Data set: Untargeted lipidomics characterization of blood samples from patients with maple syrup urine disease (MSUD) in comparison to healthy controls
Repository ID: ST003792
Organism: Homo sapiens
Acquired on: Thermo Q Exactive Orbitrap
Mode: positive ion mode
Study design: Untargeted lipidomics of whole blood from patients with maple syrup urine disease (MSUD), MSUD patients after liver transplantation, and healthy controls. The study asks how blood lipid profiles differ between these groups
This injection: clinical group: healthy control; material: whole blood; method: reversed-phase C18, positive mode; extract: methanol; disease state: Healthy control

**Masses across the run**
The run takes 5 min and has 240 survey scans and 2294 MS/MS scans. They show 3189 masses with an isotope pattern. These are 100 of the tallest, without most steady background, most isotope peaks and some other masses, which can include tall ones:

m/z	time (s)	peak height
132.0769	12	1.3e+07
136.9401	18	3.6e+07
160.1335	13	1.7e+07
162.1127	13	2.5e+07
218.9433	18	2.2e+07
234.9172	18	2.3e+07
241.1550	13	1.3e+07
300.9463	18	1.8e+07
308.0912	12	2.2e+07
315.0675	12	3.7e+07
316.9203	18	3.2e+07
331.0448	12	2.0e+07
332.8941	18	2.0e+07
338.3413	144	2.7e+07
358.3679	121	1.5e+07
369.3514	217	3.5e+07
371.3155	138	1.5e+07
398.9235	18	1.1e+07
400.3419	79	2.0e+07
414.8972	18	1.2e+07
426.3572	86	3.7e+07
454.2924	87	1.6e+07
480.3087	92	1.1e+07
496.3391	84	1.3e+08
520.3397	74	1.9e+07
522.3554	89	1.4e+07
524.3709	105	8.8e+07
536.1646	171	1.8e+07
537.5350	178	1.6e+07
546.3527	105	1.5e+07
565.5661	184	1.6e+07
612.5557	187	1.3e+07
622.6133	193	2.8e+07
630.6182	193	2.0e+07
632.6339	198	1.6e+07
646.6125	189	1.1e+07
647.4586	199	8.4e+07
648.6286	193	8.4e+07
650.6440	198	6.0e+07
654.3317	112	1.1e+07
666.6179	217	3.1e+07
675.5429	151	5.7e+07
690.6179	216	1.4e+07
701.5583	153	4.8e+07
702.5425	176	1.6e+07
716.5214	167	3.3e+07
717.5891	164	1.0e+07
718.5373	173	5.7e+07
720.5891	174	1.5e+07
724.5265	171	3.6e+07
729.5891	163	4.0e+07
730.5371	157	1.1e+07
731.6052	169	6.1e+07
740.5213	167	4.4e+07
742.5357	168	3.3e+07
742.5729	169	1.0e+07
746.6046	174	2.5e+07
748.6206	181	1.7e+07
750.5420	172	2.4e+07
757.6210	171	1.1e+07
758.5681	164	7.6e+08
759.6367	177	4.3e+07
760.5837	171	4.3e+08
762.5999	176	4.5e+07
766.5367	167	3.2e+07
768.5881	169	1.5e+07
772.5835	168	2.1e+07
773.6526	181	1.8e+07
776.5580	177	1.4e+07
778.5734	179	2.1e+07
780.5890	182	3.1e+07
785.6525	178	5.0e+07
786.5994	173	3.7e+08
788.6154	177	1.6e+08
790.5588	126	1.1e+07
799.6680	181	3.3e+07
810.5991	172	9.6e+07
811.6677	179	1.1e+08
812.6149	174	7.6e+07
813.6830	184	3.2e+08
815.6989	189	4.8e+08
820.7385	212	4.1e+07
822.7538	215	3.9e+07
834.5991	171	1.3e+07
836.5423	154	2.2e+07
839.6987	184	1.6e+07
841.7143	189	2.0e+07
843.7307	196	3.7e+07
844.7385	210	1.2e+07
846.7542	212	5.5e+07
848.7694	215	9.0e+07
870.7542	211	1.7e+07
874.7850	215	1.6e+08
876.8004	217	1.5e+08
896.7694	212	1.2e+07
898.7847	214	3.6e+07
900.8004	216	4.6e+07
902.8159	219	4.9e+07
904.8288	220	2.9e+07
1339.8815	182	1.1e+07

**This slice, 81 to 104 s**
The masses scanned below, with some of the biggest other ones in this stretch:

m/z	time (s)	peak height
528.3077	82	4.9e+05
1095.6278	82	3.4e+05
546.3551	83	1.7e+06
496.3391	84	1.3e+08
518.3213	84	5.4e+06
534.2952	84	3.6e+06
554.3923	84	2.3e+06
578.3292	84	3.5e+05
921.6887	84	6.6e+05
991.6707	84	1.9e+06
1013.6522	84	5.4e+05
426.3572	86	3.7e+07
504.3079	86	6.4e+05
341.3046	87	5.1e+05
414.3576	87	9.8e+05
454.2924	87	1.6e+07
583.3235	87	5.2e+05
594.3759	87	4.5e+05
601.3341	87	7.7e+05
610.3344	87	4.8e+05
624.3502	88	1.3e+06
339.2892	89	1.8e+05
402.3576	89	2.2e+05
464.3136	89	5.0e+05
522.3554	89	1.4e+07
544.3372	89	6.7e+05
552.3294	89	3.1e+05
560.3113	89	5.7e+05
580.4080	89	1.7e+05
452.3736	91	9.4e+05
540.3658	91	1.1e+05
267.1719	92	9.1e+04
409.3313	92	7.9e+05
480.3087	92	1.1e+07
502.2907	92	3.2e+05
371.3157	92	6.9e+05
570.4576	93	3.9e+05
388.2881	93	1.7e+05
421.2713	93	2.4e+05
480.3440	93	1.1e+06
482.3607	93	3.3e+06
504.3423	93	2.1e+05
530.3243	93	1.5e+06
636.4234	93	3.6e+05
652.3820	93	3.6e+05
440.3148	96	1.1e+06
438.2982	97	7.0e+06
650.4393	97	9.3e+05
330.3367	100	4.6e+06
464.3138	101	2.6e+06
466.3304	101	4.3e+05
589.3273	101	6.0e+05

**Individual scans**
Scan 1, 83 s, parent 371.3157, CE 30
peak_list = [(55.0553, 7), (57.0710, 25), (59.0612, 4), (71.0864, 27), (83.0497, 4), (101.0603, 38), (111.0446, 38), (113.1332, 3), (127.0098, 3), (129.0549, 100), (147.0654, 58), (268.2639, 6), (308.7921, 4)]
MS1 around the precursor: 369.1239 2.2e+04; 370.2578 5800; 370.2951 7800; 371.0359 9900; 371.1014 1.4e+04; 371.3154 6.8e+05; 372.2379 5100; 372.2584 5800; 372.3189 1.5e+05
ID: Assigned ions: 147.0654 C6H11O4+, 129.0549 C6H9O3+. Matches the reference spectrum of Di(2-ethylhexyl) adipate. Formula C22H42O4, ion [M+H]+, structure CCCCC(CC)COC(=O)CCCCC(=O)OCC(CC)CCCC. A positional isomer or stereoisomer could give the same spectrum. (Lipids and lipid-like molecules / Fatty Acyls)

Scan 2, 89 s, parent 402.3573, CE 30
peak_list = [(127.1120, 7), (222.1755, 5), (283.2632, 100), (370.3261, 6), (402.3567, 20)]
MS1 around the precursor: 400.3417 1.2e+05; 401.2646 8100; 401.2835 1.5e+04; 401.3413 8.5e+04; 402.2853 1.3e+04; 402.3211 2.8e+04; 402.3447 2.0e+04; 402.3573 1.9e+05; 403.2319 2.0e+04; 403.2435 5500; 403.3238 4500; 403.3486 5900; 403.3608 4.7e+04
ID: Best ion formula, uncertain: C23H48NO4+.

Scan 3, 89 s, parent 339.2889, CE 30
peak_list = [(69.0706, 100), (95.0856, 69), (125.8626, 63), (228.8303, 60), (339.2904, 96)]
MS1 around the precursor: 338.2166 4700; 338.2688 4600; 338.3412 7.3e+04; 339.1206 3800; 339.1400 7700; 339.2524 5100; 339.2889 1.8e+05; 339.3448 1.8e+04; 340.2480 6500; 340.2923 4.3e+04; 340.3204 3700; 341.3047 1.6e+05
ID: Fragment formulas: 95.0856 C7H11+, 69.0706 C5H9+. Best ion formula, uncertain: C21H39O3+. Possibly formed in the source. (p = 0.82)

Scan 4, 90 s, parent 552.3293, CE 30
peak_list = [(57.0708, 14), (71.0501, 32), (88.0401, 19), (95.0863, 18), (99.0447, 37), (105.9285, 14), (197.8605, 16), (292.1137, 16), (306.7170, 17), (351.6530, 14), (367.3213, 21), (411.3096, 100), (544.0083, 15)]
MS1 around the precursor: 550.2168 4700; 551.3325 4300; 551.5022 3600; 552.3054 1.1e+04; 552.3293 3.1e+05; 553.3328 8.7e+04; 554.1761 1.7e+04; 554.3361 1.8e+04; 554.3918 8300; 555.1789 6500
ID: Best ion formula, uncertain: C26H51NO9P+.

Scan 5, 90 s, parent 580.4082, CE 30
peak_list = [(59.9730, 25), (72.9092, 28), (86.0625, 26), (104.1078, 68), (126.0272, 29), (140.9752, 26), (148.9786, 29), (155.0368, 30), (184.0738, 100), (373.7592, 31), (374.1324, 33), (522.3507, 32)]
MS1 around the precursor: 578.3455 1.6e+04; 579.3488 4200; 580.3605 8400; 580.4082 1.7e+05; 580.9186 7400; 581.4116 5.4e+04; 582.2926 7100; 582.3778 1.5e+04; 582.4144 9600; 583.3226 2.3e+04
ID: Best ion formula, uncertain: C28H59N3O7P+. A better scan would help confirm this. (p = 0.72)

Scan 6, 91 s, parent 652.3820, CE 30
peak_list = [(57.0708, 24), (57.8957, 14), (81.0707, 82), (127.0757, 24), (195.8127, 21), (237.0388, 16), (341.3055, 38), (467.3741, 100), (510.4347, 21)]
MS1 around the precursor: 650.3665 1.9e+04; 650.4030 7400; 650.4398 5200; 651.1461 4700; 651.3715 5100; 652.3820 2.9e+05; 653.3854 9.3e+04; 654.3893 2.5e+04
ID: Fragment formulas: 467.3741 C28H51O5+, 127.0757 C7H11O2+, 81.0707 C6H9+, 57.0708 C4H9+. Best ion formula, uncertain: C31H59NO11P+. (p = 0.75) Likely class: Glycerophospholipids.

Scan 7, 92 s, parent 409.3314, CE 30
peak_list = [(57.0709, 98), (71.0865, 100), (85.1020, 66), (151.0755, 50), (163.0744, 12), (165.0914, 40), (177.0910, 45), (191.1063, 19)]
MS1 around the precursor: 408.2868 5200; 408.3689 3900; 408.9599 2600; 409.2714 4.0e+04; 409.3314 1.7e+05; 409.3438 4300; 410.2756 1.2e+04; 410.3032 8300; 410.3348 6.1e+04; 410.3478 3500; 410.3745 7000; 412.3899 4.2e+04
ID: Peaks explained: 71.0865 C5H11+, 57.0709 C4H9+. Best ion formula, uncertain: C25H45O4+. (p = 0.68)

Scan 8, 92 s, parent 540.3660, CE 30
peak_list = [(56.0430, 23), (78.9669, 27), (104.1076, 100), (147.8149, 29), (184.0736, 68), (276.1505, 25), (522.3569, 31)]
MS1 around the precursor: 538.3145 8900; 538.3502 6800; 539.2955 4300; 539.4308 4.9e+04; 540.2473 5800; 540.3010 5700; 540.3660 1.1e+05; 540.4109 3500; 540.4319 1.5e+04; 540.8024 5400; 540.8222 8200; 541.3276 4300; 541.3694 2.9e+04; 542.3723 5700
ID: A weak lead: LPC 18:0;O, C26H54NO8P, [M+H]+. (p = 0.79)

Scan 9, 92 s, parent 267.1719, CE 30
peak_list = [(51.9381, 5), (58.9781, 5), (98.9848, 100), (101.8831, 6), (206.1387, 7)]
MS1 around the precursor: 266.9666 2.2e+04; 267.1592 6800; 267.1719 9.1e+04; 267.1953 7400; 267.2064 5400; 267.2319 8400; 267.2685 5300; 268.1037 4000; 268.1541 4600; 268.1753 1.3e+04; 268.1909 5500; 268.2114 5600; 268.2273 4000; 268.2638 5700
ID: The ion is C12H28O4P+. (p = 1.00). Likely class: Organic phosphoric acids and derivatives.
Candidates for C12H27O4P [M+H]+, with the chance of each:
Tributyl phosphate, CCCCOP(=O)(OCCCC)OCCCC, p=0.34
Triisobutyl phosphate, CC(C)COP(=O)(OCC(C)C)OCC(C)C, p=0.07
something else, p=0.59

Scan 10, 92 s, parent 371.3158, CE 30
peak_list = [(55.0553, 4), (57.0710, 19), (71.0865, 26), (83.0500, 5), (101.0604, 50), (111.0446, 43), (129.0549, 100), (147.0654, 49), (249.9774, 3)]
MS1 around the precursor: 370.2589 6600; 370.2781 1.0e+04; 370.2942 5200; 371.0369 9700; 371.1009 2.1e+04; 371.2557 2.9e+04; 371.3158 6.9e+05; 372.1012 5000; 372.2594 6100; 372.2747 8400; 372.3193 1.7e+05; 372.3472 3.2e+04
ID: Fragments: 147.0654 C6H11O4+, 129.0549 C6H9O3+, 111.0446 C6H7O2+, 101.0604 C5H9O2+, 71.0865 C5H11+, 57.0710 C4H9+. [M+H]+, C22H42O4, CCCCC(CC)COC(=O)CCCCC(=O)OCC(CC)CCCC, Di(2-ethylhexyl) adipate [level 2]. Belongs to Fatty Acyls.

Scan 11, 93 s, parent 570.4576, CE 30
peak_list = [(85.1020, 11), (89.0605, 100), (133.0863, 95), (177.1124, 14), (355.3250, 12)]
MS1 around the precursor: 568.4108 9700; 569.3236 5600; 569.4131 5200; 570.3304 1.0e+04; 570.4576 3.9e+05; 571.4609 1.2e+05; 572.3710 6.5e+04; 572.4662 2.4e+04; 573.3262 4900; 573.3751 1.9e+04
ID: Assigned ions: 133.0863 C6H13O3+, 89.0605 C4H9O2+. Ion C29H64NO9+, likely [M+NH4]+ of C29H60O9; structure open. (p = 0.81).
Candidates for C29H60O9 [M+NH4]+, with the chance of each:
CCCCCCCCOCCOCCOCCOCCOCCOCCOCCOCCOCCCCC, p=0.18
CCCCCCCOCCOCCOCCOCCOCCOCCOCCOCCOCCCCCC, p=0.07
CCCCCCCCCCCCCOCCOCCOCCOCCOCCOCCOCCOCCO, p=0.07
something else, p=0.68

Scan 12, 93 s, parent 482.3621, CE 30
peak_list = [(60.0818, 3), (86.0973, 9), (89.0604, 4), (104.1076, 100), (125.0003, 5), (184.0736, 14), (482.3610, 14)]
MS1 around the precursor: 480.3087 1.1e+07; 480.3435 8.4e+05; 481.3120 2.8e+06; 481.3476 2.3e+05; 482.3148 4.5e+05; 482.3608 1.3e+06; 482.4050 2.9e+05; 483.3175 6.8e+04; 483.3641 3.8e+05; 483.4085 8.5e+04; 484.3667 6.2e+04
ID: Assigned ions: 184.0736 C5H15NO4P+, 104.1076 C5H14NO+. Lipid LPC O-16:0 (C24H52NO6P, [M+H]+), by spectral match. The spectrum gives chain length, not branching or attachment site. Belongs to ether lysophosphatidylcholine.

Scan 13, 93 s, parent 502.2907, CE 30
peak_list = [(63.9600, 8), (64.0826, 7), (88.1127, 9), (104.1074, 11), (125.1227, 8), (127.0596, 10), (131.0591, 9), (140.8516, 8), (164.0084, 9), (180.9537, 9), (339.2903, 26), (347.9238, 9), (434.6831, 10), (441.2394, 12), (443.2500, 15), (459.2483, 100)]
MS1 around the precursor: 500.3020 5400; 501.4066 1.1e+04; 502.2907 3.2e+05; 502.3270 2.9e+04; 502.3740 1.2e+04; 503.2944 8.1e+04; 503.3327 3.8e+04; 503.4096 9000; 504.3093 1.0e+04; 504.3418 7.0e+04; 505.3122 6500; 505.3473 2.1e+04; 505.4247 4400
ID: Peaks explained: 441.2394 C21H39NaO6P+, 104.1074 C5H14NO+, 88.1127 C5H14N+. The ion is C23H46NNaO7P+.

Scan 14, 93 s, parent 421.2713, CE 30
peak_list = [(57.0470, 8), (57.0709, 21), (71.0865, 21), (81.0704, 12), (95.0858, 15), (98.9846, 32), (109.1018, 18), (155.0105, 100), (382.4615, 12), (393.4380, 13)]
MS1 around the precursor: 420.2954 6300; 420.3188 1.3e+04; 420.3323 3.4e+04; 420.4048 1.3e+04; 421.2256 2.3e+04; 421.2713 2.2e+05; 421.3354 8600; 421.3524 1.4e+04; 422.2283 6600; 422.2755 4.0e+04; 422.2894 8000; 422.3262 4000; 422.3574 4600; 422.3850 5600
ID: Peaks explained: 155.0105 C3H8O5P+, 98.9846 H4O4P+, 71.0865 C5H11+. Best ion formula, uncertain: C21H42O6P+. (p = 0.74).
Candidates for C21H41O6P [M+H]+, with the chance of each:
CPA(18:0/0:0), CCCCCCCCCCCCCCCCCC(=O)OCC1COP(=O)(O)O1, p=0.41
something else, p=0.59

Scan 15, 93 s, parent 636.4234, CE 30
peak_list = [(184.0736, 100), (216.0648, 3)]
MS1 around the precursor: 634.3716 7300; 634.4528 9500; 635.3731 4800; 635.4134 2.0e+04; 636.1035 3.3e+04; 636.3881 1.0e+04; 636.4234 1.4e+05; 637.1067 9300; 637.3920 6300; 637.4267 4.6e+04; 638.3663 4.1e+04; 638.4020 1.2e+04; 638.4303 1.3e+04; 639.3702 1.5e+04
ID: Best ion formula, uncertain: C32H63NO9P+. (p = 0.72) Likely class: Glycerophospholipids.

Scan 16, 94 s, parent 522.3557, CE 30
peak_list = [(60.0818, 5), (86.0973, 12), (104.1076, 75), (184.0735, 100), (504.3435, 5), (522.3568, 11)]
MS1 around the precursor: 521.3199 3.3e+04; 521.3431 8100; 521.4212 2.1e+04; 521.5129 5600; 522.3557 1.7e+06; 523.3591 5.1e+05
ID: Appears at about the same time as scan 8, and the two masses fit one molecule, C26H54NO8P, as [M+H]+ there and [M+H-H2O]+ here. Going by this scan only: Assigned product ions: 184.0735 C5H15NO4P+, 104.1076 C5H14NO+. lysophosphatidylcholine; LPC 18:1; C26H52NO7P; [M+H]+.

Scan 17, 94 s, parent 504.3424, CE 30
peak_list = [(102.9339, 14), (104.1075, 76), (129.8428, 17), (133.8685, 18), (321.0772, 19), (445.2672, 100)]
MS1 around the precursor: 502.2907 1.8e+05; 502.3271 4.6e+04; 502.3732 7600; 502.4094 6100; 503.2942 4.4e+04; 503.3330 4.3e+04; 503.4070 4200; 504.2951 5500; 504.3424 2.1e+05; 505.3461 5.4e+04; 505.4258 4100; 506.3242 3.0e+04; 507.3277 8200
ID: Comes out with scan 12, and the two masses fit one molecule, C24H52NO6P, as [M+H]+ there and [M+Na]+ here. That would make the ion C24H52NNaO6P+.

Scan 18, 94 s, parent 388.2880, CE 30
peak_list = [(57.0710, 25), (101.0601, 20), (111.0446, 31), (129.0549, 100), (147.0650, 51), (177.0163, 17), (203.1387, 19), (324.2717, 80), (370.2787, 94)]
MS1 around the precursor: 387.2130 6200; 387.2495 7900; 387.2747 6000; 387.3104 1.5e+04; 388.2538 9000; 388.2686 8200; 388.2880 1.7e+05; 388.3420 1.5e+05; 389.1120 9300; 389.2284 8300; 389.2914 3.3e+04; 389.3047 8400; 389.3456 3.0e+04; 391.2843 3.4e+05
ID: Precursor loses H2O to 370.2787. Assigned ions: 370.2787 C21H40NO2S+, 129.0549 C6H9O3+. Ion C21H42NO3S+, likely [M+H]+ of C21H41NO3S; structure open. (p = 0.79) The spectrum may be mixed.

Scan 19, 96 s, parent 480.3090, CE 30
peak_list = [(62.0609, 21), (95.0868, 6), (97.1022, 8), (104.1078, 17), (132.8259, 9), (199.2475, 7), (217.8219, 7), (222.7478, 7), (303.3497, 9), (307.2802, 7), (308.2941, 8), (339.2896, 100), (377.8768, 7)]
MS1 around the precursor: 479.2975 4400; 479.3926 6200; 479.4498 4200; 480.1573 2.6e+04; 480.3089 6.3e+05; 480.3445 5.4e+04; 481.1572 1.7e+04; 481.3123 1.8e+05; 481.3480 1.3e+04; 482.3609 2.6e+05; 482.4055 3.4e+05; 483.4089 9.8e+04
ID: Assigned product ions: 97.1022 C7H13+, 62.0609 C2H8NO+. lysophosphatidylethanolamine; LPE 18:1; C23H46NO7P; [M+H]+. The chain is known only by its carbons and double bonds.

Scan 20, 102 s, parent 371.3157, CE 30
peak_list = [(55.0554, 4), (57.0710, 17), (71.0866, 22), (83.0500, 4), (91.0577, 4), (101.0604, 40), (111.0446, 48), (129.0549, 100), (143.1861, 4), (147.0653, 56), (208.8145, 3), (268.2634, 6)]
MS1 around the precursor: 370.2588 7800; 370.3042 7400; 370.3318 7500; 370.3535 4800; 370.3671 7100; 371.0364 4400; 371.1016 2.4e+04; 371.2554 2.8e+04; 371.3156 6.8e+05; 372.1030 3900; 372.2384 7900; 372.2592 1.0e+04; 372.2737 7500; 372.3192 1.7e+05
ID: Assigned ions: 147.0653 C6H11O4+, 129.0549 C6H9O3+, 111.0446 C6H7O2+, 101.0604 C5H9O2+, 71.0866 C5H11+, 57.0710 C4H9+. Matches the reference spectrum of Di(2-ethylhexyl) adipate. Formula C22H42O4, ion [M+H]+, structure O(CC(CC)CCCC)C(=O)CCCCC(=O)OCC(CC)CCCC. Stereochemistry is not determined. (Lipids and lipid-like molecules > Fatty Acyls)

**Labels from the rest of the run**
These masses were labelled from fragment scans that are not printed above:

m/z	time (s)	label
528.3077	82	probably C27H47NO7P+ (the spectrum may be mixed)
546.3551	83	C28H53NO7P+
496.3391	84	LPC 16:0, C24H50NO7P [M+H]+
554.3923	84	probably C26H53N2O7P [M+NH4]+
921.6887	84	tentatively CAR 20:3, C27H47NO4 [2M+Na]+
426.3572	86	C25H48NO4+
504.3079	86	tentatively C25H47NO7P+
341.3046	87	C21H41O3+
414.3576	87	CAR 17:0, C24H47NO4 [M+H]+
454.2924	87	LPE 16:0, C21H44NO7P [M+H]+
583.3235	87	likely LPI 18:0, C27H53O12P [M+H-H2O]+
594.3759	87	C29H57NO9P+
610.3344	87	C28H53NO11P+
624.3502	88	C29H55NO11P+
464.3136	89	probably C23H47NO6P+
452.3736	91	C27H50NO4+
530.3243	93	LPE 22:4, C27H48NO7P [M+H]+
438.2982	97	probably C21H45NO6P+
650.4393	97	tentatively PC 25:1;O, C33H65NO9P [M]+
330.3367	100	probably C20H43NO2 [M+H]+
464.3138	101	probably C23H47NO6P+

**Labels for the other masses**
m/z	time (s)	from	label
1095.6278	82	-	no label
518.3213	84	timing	probably [M+Na]+ of the molecule that gives 496.3391 (LPC 16:0)
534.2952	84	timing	probably [M+K]+ of the molecule that gives 496.3391 (LPC 16:0)
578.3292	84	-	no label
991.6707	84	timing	probably [2M+H]+ of the molecule that gives 496.3391 (LPC 16:0)
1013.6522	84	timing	probably [2M+Na]+ of the molecule that gives 496.3391 (LPC 16:0)
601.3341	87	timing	probably [M+H]+ of the molecule that gives 583.3235 (likely LPI 18:0)
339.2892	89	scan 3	tentatively C21H39O3+
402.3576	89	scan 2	tentatively C23H48NO4+
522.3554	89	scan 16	LPC 18:1, C26H52NO7P [M+H]+
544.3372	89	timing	probably [M+Na]+ of the molecule that gives 522.3554 (LPC 18:1)
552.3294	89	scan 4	tentatively C26H51NO9P+
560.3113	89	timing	probably [M+K]+ of the molecule that gives 522.3554 (LPC 18:1)
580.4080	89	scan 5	tentatively C28H59N3O7P+
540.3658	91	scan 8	tentatively LPC 18:0;O, C26H54NO8P [M+H]+
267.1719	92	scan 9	C12H28O4P+
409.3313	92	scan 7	tentatively C25H45O4+
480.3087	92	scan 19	LPE 18:1, C23H46NO7P [M+H]+
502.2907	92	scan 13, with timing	probably [M+Na]+ of the molecule that gives 480.3087 (LPE 18:1)
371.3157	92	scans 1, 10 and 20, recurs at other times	putatively Di(2-ethylhexyl) adipate, C22H42O4 [M+H]+, usually a lab contaminant (perhaps background, or a peak's tail)
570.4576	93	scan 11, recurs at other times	probably C29H60O9 [M+NH4]+ (perhaps background, or a peak's tail)
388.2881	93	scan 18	probably C21H41NO3S [M+H]+ (the spectrum may be mixed)
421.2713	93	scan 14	tentatively C21H42O6P+
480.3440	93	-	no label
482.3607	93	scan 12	putatively LPC O-16:0, C24H52NO6P [M+H]+
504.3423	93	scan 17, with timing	probably [M+Na]+ of the molecule that gives 482.3607 (putatively LPC O-16:0)
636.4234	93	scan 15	tentatively C32H63NO9P+
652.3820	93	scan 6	tentatively C31H59NO11P+
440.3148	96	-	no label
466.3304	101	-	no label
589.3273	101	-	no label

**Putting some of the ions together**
- At 84 s, 5 masses probably come from one molecule, LPC 16:0 (C24H50NO7P): 496.3391 [M+H]+, 518.3213 [M+Na]+, 534.2952 [M+K]+, 991.6707 [2M+H]+ and 1013.6522 [2M+Na]+.
- At 87 s, 2 masses probably come from one molecule, likely LPI 18:0 (C27H53O12P): 583.3235 [M+H-H2O]+ and 601.3341 [M+H]+.
- At 89 s, 3 masses probably come from one molecule, LPC 18:1 (C26H52NO7P): 522.3554 [M+H]+, 544.3372 [M+Na]+ and 560.3113 [M+K]+.
- At 92 s, 2 masses probably come from one molecule, LPE 18:1 (C23H46NO7P): 480.3087 [M+H]+ and 502.2907 [M+Na]+.
- At 93 s, 2 masses probably come from one molecule, putatively LPC O-16:0 (C24H52NO6P): 482.3607 [M+H]+ and 504.3423 [M+Na]+.